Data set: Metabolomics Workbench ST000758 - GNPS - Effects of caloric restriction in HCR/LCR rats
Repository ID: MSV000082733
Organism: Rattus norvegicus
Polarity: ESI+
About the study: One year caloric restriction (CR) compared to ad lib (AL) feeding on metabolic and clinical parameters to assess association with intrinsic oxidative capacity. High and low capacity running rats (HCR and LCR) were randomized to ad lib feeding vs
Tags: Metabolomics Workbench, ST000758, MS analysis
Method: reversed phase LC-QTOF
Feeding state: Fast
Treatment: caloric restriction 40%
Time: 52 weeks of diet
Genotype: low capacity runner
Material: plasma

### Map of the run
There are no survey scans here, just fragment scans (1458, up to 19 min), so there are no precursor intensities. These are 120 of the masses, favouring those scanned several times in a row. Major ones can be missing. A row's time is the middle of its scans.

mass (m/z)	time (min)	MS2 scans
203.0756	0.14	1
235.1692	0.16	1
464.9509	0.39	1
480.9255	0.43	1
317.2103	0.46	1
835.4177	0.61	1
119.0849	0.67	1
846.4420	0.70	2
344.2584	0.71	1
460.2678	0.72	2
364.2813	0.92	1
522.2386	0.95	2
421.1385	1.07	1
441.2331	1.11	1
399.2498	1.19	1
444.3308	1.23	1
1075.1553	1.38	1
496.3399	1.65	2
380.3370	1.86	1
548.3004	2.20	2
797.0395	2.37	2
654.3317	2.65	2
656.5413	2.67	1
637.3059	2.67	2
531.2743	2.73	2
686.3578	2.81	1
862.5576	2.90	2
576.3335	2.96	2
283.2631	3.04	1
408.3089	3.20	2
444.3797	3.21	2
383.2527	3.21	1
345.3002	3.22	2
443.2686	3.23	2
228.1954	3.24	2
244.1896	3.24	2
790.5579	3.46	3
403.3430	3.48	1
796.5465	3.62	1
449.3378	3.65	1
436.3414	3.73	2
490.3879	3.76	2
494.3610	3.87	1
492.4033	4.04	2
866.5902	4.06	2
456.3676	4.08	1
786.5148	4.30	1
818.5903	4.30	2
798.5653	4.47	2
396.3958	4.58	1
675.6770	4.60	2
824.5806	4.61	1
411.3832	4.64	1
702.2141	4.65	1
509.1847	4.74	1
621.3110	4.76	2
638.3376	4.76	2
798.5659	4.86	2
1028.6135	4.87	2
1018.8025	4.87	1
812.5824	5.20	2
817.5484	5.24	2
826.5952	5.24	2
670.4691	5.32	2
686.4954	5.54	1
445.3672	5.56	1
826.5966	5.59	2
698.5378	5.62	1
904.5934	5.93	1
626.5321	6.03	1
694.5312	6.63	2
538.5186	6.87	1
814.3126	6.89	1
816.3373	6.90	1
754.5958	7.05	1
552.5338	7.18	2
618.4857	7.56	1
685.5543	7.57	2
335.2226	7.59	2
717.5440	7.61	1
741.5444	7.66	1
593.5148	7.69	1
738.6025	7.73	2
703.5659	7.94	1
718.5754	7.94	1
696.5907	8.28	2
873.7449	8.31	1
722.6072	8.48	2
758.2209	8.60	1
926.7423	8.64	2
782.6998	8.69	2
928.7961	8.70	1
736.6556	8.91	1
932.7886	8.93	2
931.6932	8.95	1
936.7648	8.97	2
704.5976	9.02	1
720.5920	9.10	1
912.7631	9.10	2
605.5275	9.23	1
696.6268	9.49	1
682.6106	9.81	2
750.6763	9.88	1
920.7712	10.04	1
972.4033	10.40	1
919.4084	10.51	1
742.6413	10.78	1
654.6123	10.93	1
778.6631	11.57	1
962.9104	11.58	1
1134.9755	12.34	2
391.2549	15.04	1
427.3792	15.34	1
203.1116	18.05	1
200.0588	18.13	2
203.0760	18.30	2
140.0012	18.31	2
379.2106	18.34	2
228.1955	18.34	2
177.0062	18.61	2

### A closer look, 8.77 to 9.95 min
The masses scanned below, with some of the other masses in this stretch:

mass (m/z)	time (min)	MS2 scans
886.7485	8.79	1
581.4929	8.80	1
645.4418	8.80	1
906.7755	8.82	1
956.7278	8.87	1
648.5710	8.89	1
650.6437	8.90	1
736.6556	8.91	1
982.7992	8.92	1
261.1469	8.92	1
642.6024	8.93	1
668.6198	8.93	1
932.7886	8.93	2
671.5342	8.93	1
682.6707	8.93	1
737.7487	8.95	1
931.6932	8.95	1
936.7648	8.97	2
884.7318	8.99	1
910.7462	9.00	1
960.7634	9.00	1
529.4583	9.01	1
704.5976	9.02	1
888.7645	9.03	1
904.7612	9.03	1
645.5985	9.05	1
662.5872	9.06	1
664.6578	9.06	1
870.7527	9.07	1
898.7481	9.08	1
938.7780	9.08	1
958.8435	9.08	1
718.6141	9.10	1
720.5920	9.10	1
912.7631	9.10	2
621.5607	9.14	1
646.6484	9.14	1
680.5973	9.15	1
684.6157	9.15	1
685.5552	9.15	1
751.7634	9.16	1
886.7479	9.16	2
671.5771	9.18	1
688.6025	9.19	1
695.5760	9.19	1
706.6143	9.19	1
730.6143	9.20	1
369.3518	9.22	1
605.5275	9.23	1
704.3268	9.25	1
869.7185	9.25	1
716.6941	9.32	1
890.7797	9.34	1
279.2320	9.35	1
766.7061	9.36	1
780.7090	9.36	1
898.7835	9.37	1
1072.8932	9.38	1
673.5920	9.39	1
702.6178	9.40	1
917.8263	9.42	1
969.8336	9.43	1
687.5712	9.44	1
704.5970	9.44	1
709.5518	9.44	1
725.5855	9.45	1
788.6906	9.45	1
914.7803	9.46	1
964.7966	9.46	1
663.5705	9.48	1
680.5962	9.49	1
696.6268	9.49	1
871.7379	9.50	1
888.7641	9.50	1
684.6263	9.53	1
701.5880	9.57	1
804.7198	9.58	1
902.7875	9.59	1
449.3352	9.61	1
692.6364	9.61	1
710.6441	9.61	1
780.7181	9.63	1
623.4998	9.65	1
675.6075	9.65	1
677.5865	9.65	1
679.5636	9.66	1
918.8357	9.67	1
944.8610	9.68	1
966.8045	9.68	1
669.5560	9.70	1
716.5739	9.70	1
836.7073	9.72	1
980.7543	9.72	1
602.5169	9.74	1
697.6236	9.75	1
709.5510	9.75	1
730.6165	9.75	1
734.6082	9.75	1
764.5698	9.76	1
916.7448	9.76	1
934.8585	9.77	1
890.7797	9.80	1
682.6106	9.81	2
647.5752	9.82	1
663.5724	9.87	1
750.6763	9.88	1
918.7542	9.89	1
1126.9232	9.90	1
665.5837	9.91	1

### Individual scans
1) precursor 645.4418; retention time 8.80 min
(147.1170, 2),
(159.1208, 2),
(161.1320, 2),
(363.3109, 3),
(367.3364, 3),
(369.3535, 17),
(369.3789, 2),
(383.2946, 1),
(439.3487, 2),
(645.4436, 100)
By mass alone: 161.1320 C12H17+, 147.1170 C11H15+.

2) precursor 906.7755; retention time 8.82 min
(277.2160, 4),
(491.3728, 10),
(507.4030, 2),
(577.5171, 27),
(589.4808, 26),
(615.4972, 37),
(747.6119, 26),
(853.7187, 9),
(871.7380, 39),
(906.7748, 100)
Composition C55H104NO8+; not identified further. (p = 0.99).
Annotated peaks:
906.7748 C55H104NO8+ (precursor)
871.7380 C55H99O7+
747.6119 C46H83O7+
589.4808 C37H65O5+
577.5171 C37H69O4+
507.4030 C31H55O5+
491.3728 C30H51O5+
277.2160 C18H29O2+

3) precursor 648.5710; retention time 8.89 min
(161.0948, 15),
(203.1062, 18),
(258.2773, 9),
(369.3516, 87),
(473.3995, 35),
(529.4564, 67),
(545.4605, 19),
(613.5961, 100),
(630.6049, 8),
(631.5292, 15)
Ion formula probably C44H74NO2+. Another ion of the same compound would help confirm this.

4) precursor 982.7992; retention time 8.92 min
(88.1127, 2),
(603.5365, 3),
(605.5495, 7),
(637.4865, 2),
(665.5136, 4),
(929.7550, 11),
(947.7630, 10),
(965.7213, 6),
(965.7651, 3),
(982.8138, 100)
Precursor loses H2O + NH3 to 947.7630. By mass alone: 88.1127 C5H14N+.

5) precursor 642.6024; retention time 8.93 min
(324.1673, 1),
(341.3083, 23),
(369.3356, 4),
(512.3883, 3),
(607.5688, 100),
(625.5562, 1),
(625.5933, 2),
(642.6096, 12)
Composition C39H80NO5+; not identified further. (p = 1.00). Likely class: Glycerolipids.
Annotated peaks:
642.6096 C39H80NO5+ (precursor)
607.5688 C39H75O4+
369.3356 C23H45O3+
341.3083 C24H39N+•

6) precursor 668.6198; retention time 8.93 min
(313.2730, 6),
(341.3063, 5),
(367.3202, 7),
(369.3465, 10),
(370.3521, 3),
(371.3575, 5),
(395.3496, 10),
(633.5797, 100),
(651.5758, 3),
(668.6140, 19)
Ion C41H82NO5+, likely [M+NH4]+ of C41H78O5; structure open. (p = 0.93). Likely class: Glycerolipids.
Annotated peaks:
668.6140 C41H82NO5+ (precursor)
633.5797 C41H77O4+
367.3202 C23H43O3+
341.3063 C21H41O3+
313.2730 C19H37O3+

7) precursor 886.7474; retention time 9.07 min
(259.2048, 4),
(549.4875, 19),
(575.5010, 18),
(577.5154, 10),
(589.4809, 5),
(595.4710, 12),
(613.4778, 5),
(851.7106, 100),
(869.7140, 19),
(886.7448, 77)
Ion formula probably C55H100NO7+.
Annotated peaks:
886.7448 C55H100NO7+ (precursor)
851.7106 C55H95O6+
589.4809 C37H65O5+
575.5010 C37H67O4+
549.4875 C35H65O4+
259.2048 C18H27O+

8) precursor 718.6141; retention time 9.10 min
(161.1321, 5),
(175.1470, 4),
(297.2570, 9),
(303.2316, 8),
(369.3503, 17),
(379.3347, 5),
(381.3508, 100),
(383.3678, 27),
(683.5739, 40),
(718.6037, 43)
Ion C48H80NO3+, likely [M+NH4]+ of C48H76O3; structure open. (p = 0.90).
Annotated peaks:
683.5739 C48H75O2+
383.3678 C28H47+
381.3508 C28H45+
379.3347 C28H43+
369.3503 C27H45+
303.2316 C20H31O2+
297.2570 C22H33+
161.1321 C12H17+

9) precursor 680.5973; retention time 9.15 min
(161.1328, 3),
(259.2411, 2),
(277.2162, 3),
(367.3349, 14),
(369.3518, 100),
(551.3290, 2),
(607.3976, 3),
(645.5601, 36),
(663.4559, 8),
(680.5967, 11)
Ion C45H78NO3+, likely [M+NH4]+ of C45H74O3; structure open. (p = 0.99).
Annotated peaks:
680.5967 C45H78NO3+ (precursor)
645.5601 C45H73O2+
369.3518 C27H45+
367.3349 C27H43+

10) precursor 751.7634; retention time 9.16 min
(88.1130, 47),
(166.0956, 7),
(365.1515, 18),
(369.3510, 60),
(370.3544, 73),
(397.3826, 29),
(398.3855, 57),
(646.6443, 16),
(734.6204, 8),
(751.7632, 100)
By mass alone: 88.1130 C5H14N+. Tentative formulas, best first: C48H99N2O3+ 0.22.

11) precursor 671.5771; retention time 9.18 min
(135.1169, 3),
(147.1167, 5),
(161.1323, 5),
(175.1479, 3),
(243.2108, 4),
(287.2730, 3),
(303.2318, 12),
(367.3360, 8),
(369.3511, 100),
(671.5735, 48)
Tentatively the lipid CE 20:5 (C47H74O2, [M+H]+). (p = 0.67).
Annotated peaks:
671.5735 C47H75O2+ (precursor)
369.3511 C27H45+
367.3360 C27H43+
303.2318 C20H31O2+
161.1323 C12H17+
147.1167 C11H15+

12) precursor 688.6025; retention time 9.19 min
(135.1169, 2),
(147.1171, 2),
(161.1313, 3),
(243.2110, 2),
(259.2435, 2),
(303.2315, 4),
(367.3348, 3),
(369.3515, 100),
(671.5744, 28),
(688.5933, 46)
Appears at about the same time as scan 11, and together they fit one molecule, C47H74O2, as [M+H]+ there and [M+NH4]+ here. Level 3: CE 20:5 | C47H74O2 | [M+NH4]+.
Annotated peaks:
671.5744 C47H75O2+
369.3515 C27H45+
303.2315 C20H31O2+

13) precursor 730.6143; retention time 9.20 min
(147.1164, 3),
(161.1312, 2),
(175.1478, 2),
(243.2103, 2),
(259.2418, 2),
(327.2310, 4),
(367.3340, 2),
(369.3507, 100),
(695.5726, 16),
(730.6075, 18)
Likely the lipid CE 22:6;O (C49H76O3, [M+NH4]+). (p = 0.85).
Annotated peaks:
730.6075 C49H80NO3+ (precursor)
369.3507 C27H45+

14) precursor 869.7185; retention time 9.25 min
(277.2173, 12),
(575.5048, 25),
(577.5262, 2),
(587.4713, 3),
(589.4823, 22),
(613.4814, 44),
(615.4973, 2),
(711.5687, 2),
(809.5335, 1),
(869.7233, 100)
Ion formula probably C55H97O7+.
Annotated peaks:
869.7233 C55H97O7+ (precursor)
615.4973 C39H67O5+
613.4814 C39H65O5+
589.4823 C37H65O5+
587.4713 C37H63O5+
575.5048 C37H67O4+
277.2173 C18H29O2+

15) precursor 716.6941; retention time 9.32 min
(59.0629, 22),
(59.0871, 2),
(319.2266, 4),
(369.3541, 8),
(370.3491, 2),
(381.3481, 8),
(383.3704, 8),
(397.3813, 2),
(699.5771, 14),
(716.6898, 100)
No annotation.

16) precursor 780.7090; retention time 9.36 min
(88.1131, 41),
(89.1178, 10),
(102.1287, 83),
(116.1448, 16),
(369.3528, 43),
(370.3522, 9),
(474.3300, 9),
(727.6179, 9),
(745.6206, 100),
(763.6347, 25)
Ion formula probably C48H94NO6+. This scan alone may not settle the call. (p = 0.68).
Annotated peaks:
369.3528 C27H45+

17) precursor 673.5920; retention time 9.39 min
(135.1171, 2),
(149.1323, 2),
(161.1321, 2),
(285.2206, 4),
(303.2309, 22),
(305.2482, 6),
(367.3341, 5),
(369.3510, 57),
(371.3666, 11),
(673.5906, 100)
Likely the lipid CE 20:4 (C47H76O2, [M+H]+). This scan alone may not settle the call. (p = 0.75).
Annotated peaks:
673.5906 C47H77O2+ (precursor)
371.3666 C27H47+
369.3510 C27H45+
367.3341 C27H43+
305.2482 C20H33O2+
303.2309 C20H31O2+
285.2206 C20H29O+
161.1321 C12H17+
149.1323 C11H17+
135.1171 C10H15+

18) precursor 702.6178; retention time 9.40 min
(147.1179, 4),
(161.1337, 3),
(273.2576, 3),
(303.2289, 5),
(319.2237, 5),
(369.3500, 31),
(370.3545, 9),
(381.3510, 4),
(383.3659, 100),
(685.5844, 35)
Ion formula probably C48H80NO2+. Another ion of the same compound would help confirm this. (p = 0.75).
Annotated peaks:
383.3659 C28H47+
369.3500 C27H45+

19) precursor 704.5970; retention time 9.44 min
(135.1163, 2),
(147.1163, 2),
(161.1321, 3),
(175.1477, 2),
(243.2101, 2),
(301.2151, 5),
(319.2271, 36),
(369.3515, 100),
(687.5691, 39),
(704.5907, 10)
Composition C47H78NO3+; not identified further. (p = 0.99).
Annotated peaks:
704.5907 C47H78NO3+ (precursor)
687.5691 C47H75O3+
369.3515 C27H45+
319.2271 C20H31O3+
301.2151 C20H29O2+

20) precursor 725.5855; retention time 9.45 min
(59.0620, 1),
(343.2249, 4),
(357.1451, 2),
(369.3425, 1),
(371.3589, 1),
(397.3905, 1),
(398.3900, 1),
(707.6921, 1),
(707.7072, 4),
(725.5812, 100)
Ion formula probably C48H78NaO3+. Another ion of the same compound would help confirm this.

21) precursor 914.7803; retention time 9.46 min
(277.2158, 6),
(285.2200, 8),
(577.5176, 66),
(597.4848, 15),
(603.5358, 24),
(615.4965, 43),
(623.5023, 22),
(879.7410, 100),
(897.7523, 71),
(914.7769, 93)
Ion formula probably C57H104NO7+.
Annotated peaks:
914.7769 C57H104NO7+ (precursor)
897.7523 C57H101O7+
879.7410 C57H99O6+
615.4965 C39H67O5+
603.5358 C39H71O4+
597.4848 C39H65O4+
577.5176 C37H69O4+
285.2200 C20H29O+
277.2158 C18H29O2+

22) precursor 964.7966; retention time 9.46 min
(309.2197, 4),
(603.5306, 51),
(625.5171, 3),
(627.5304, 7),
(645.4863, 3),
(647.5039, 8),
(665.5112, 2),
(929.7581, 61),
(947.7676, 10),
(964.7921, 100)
Ion formula probably C61H106NO7+.
Annotated peaks:
964.7921 C61H106NO7+ (precursor)
947.7676 C61H103O7+
929.7581 C61H101O6+
647.5039 C43H67O4+
625.5171 C41H69O4+

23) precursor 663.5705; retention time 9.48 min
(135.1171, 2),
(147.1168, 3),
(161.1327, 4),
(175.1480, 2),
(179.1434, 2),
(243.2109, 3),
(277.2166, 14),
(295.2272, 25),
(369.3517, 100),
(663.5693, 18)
Ion C45H75O3+, likely [M+H]+ of C45H74O3; structure open. (p = 1.00). Likely class: Steroids and steroid derivatives.
Annotated peaks:
663.5693 C45H75O3+ (precursor)
369.3517 C27H45+
295.2272 C18H31O3+
277.2166 C18H29O2+
Ranked candidates for C45H74O3 [M+H]+:
CCCCCc1oc(CCCCCCC(=O)OC2CCC3(C)C(=CCC4C3CCC3(C)C(C(C)CCCC(C)C)CCC43)C2)c(C)c1C: 14%
not listed: 86%

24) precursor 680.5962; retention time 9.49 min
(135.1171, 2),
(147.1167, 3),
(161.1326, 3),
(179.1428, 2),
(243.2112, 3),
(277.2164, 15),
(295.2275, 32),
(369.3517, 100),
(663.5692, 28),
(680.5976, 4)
Appears at about the same time as scan 23, and the two masses fit one molecule, C45H74O3, as [M+H]+ there and [M+NH4]+ here. That would make the ion C45H78NO3+.
Annotated peaks:
680.5976 C45H78NO3+ (precursor)
663.5692 C45H75O3+
369.3517 C27H45+
295.2275 C18H31O3+
277.2164 C18H29O2+
Ranked candidates for C45H74O3 [M+NH4]+:
CCCCCc1oc(CCCCCCC(=O)OC2CCC3(C)C(=CCC4C3CCC3(C)C(C(C)CCCC(C)C)CCC43)C2)c(C)c1C: 14%
CCCc1oc(CCCCCCCCC(=O)OC2CCC3(C)C(=CCC4C3CCC3(C)C(C(C)CCCC(C)C)CCC43)C2)c(C)c1C: 10%
not listed: 76%

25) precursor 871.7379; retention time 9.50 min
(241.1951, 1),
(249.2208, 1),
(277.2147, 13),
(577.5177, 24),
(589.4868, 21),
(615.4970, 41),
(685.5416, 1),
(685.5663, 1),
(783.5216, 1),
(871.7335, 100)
Ion formula probably C55H99O7+.
Annotated peaks:
871.7335 C55H99O7+ (precursor)
615.4970 C39H67O5+
589.4868 C37H65O5+
577.5177 C37H69O4+

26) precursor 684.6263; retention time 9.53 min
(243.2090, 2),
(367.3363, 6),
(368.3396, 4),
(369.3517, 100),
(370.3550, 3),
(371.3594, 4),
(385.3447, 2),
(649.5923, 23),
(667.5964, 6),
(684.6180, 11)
Ion C45H82NO3+, likely [M+NH4]+ of C45H78O3; structure open. (p = 0.88).
Annotated peaks:
649.5923 C45H77O2+
369.3517 C27H45+
367.3363 C27H43+

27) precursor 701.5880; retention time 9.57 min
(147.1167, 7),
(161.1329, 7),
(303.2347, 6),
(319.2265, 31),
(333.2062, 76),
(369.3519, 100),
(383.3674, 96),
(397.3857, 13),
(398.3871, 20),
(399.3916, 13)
Ion formula probably C48H77O3+. Another ion of the same compound would help confirm this. (p = 0.53).
Annotated peaks:
397.3857 C29H49+
383.3674 C28H47+
369.3519 C27H45+
319.2265 C20H31O3+
161.1329 C12H17+
147.1167 C11H15+

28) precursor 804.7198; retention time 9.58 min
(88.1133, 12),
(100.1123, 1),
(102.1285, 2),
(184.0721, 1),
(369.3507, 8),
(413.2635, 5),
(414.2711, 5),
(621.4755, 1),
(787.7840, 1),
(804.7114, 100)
By mass alone: 102.1285 C6H16N+, 100.1123 C6H14N+.

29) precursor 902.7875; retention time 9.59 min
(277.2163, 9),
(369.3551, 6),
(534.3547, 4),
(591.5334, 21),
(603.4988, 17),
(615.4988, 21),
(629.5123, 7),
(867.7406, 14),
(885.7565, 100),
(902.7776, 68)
Ion formula probably C56H104NO7+.
Annotated peaks:
902.7776 C56H104NO7+ (precursor)
885.7565 C56H101O7+
867.7406 C56H99O6+
629.5123 C40H69O5+
615.4988 C39H67O5+
603.4988 C38H67O5+
591.5334 C38H71O4+
277.2163 C18H29O2+

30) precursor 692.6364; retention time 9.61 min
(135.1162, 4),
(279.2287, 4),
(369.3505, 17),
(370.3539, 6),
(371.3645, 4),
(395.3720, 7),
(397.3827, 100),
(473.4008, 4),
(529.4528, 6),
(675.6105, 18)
Ion C47H82NO2+, likely [M+NH4]+ of C47H78O2; structure open. (p = 0.81). Likely class: Steroids and steroid derivatives. This scan alone may not settle the call.
Annotated peaks:
675.6105 C47H79O2+
397.3827 C29H49+
369.3505 C27H45+

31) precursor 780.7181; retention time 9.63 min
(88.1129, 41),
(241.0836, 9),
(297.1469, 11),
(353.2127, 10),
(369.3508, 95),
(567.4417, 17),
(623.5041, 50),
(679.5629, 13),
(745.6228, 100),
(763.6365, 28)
By mass alone: 88.1129 C5H14N+.

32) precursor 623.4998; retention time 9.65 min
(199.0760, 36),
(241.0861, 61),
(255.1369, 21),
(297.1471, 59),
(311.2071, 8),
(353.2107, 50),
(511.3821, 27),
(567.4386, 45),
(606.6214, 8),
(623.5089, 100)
Precursor loses C4H8 to 567.4386. Tentative formulas, best first: C34H72O7P+ 0.42.

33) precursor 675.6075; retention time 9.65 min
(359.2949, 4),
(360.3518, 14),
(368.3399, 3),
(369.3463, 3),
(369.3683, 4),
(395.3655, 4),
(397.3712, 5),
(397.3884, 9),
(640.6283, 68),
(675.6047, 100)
Appears at about the same time as scan 30, and together they fit one molecule, C47H78O2, as [M+NH4]+ there and [M+H]+ here. So this ion is probably C47H79O2+.

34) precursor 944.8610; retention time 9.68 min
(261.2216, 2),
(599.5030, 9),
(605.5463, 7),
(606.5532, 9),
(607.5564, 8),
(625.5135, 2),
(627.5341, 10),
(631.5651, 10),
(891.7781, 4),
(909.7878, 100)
Composition C60H114NO6+; not identified further. Much of the strong signal is not assigned to this ion.

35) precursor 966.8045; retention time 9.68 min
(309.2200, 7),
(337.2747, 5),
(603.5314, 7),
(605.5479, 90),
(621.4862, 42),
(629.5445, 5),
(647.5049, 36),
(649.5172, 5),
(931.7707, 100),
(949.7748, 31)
Ion formula probably C59H109NNaO7+. Another ion of the same compound would help confirm this. (p = 0.80).
Annotated peaks:
649.5172 C41H70NaO4+
621.4862 C39H66NaO4+
603.5314 C37H72NaO4+
337.2747 C21H37O3+

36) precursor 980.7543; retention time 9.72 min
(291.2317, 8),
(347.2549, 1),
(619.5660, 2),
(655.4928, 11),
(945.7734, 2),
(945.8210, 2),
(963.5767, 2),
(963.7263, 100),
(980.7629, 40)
Ion formula probably C58H103NNaO9+. Another ion of the same compound would help confirm this. (p = 0.63).
Annotated peaks:
980.7629 C58H103NNaO9+ (precursor)
963.7263 C58H100NaO9+
291.2317 C19H31O2+

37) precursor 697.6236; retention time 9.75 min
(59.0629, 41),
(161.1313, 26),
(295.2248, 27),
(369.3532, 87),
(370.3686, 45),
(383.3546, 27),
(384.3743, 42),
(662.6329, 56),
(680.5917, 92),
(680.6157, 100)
Ion formula probably C45H81N2O3+. Another ion of the same compound would help confirm this.

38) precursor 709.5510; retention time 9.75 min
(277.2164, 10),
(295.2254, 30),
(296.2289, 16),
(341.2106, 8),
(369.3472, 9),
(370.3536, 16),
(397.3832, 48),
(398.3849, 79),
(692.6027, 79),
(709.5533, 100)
Composition C47H74NaO3+; not identified further. Another ion of the same compound would help confirm this.

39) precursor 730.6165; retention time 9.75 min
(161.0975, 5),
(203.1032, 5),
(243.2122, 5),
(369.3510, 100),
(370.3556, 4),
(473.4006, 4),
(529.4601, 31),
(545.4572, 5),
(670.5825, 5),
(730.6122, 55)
Likely the lipid CE 22:6;O (C49H76O3, [M+NH4]+). (p = 0.79).
Annotated peaks:
730.6122 C49H80NO3+ (precursor)
529.4601 C35H61O3+
473.4006 C31H53O3+
369.3510 C27H45+
243.2122 C18H27+

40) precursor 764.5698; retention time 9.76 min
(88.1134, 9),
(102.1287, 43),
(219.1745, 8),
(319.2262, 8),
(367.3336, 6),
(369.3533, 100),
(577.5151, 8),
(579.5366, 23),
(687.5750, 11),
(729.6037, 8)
By mass alone: 102.1287 C6H16N+.

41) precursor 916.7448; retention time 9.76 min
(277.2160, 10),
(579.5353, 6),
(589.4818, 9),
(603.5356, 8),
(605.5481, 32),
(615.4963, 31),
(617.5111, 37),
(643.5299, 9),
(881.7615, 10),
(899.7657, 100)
Composition C59H98NO6+; not identified further. (p = 0.95). Likely class: Glycerolipids.
Annotated peaks:
643.5299 C41H71O5+
617.5111 C39H69O5+
615.4963 C39H67O5+
605.5481 C39H73O4+
603.5356 C39H71O4+
589.4818 C37H65O5+
579.5353 C37H71O4+
277.2160 C18H29O2+

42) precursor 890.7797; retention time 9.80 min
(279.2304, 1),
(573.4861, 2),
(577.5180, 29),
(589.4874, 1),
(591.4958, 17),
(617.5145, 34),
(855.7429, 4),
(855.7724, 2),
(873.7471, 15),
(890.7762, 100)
Composition C55H104NO7+; not identified further. (p = 0.99).
Annotated peaks:
890.7762 C55H104NO7+ (precursor)
855.7429 C55H99O6+
617.5145 C39H69O5+
591.4958 C37H67O5+
577.5180 C37H69O4+
573.4861 C37H65O4+

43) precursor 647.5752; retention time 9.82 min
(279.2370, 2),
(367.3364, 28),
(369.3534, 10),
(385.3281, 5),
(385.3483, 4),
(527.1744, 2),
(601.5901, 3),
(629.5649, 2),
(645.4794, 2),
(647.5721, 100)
Tentative formulas, best first: C45H75O2+ 0.89. If C45H75O2+: assigned ions: 629.5649 C45H73O+, 385.3483 C27H45O+, 369.3534 C27H45+, 367.3364 C27H43+.

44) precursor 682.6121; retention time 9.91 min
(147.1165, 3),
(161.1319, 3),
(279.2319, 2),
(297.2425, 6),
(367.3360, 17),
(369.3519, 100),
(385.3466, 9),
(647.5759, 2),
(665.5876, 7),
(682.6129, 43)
Lipid CE 18:2;O (C45H76O3, [M+NH4]+); chains and positions are not fixed. (p = 0.94).
Annotated peaks:
682.6129 C45H80NO3+ (precursor)
665.5876 C45H77O3+
385.3466 C27H45O+
369.3519 C27H45+
367.3360 C27H43+
297.2425 C18H33O3+

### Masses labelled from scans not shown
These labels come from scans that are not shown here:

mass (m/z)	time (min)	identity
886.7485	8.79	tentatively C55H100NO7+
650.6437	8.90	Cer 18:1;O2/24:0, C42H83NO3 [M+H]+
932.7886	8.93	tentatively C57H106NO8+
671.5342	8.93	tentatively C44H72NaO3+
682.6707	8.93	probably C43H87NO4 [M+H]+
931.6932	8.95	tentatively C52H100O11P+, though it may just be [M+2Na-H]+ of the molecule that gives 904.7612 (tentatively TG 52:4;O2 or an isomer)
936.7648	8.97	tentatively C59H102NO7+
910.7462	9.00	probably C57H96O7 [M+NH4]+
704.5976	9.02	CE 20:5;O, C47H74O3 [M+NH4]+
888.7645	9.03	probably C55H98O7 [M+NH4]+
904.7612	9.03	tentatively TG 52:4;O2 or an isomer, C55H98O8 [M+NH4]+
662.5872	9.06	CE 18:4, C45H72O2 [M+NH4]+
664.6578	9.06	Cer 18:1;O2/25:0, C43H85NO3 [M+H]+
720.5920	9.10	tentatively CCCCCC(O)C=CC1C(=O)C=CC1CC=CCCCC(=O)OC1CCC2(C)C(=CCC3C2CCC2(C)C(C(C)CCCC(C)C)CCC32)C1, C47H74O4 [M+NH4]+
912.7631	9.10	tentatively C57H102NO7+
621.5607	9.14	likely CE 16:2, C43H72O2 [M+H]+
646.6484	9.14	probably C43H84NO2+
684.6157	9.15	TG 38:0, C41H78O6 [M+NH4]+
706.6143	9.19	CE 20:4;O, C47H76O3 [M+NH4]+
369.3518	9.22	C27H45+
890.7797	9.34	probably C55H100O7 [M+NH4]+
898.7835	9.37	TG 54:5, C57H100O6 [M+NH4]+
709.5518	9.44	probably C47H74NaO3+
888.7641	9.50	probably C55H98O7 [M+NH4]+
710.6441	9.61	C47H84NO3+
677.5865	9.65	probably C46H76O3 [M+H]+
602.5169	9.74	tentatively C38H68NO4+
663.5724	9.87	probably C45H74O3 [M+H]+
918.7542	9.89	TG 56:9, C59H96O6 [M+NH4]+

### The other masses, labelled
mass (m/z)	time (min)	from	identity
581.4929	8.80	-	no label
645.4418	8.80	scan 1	no label
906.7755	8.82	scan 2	C55H104NO8+
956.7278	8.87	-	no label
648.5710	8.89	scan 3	tentatively C44H74NO2+
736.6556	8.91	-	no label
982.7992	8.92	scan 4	no label
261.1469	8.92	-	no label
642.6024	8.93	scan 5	C39H80NO5+
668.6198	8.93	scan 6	probably C41H78O5 [M+NH4]+
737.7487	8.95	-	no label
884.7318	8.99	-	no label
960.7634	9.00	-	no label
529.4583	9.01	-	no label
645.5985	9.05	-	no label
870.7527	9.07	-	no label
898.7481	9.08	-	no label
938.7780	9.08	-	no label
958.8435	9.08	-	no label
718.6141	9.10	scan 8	probably C48H76O3 [M+NH4]+
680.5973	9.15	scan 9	probably C45H74O3 [M+NH4]+
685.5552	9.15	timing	probably [M+H-H2O]+ of the molecule that gives 720.5920 (C47H74O4)
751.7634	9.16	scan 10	no label
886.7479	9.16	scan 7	tentatively C55H100NO7+
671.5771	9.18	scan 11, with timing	probably [M+H]+ of the molecule that gives 688.6025 (CE 20:5)
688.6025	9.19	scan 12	CE 20:5, C47H74O2 [M+NH4]+
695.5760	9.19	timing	probably [M+H-H2O]+ of the molecule that gives 730.6143 (likely CE 22:6;O)
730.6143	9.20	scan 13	likely CE 22:6;O, C49H76O3 [M+NH4]+
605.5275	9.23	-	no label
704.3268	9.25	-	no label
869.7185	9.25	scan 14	tentatively C55H97O7+
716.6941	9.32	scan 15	no label
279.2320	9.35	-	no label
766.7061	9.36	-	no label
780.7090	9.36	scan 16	tentatively C48H94NO6+
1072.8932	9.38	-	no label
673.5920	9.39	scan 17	likely CE 20:4, C47H76O2 [M+H]+
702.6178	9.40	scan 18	tentatively C48H80NO2+
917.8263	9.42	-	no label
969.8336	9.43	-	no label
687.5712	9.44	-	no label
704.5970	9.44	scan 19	C47H78NO3+
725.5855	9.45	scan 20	tentatively C48H78NaO3+
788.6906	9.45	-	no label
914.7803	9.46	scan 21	tentatively C57H104NO7+
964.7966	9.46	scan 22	tentatively C61H106NO7+
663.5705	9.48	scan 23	probably C45H74O3 [M+H]+
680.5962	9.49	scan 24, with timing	probably [M+NH4]+ of the molecule that gives 663.5705 (C45H74O3)
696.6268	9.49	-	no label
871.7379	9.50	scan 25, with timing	probably [M+H]+ of the molecule that gives 888.7641 (C55H98O7)
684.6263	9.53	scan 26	probably C45H78O3 [M+NH4]+
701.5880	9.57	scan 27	tentatively C48H77O3+
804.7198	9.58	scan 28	no label
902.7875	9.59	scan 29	tentatively C56H104NO7+
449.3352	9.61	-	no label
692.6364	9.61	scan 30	probably C47H78O2 [M+NH4]+
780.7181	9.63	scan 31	no label
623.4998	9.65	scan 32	no label
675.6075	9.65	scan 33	tentatively C47H79O2+
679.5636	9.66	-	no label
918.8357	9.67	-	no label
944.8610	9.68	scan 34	probably C60H114NO6+ (the spectrum may be mixed)
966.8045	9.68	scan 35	tentatively C59H109NNaO7+
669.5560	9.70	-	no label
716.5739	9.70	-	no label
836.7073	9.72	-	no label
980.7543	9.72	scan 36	tentatively C58H103NNaO9+
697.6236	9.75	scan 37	tentatively C45H81N2O3+
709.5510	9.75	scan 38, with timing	probably C47H74NaO3+, though it may just be [M+2Na-H]+ of the molecule that gives 682.6106 (CE 18:2;O)
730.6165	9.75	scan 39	likely CE 22:6;O, C49H76O3 [M+NH4]+
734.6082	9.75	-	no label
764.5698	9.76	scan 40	no label
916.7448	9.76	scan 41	C59H98NO6+
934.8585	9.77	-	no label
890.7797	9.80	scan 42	C55H104NO7+
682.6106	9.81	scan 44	CE 18:2;O, C45H76O3 [M+NH4]+
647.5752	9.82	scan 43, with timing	probably [M+H-H2O]+ of the molecule that gives 682.6106 (CE 18:2;O)
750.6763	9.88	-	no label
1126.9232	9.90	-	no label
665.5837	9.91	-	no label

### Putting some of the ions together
- At 9.10 min, 2 masses probably come from one molecule, tentatively CCCCCC(O)C=CC1C(=O)C=CC1CC=CCCCC(=O)OC1CCC2(C)C(=CCC3C2CCC2(C)C(C(C)CCCC(C)C)CCC32)C1 (C47H74O4): 720.5920 [M+NH4]+ and 685.5552 [M+H-H2O]+.
- At 9.19 min, 2 masses probably come from one molecule, CE 20:5 (C47H74O2): 688.6025 [M+NH4]+ and 671.5771 [M+H]+.
- At 9.20 min, 2 masses probably come from one molecule, likely CE 22:6;O (C49H76O3): 730.6143 [M+NH4]+ and 695.5760 [M+H-H2O]+.
- At 9.48 min, 2 masses probably come from one molecule, C45H74O3: 663.5705 [M+H]+ and 680.5962 [M+NH4]+.
- At 9.50 min, 2 masses probably come from one molecule, C55H98O7: 888.7641 [M+NH4]+ and 871.7379 [M+H]+.
- At 9.81 min, 2 masses probably come from one molecule, CE 18:2;O (C45H76O3): 682.6106 [M+NH4]+ and 647.5752 [M+H-H2O]+.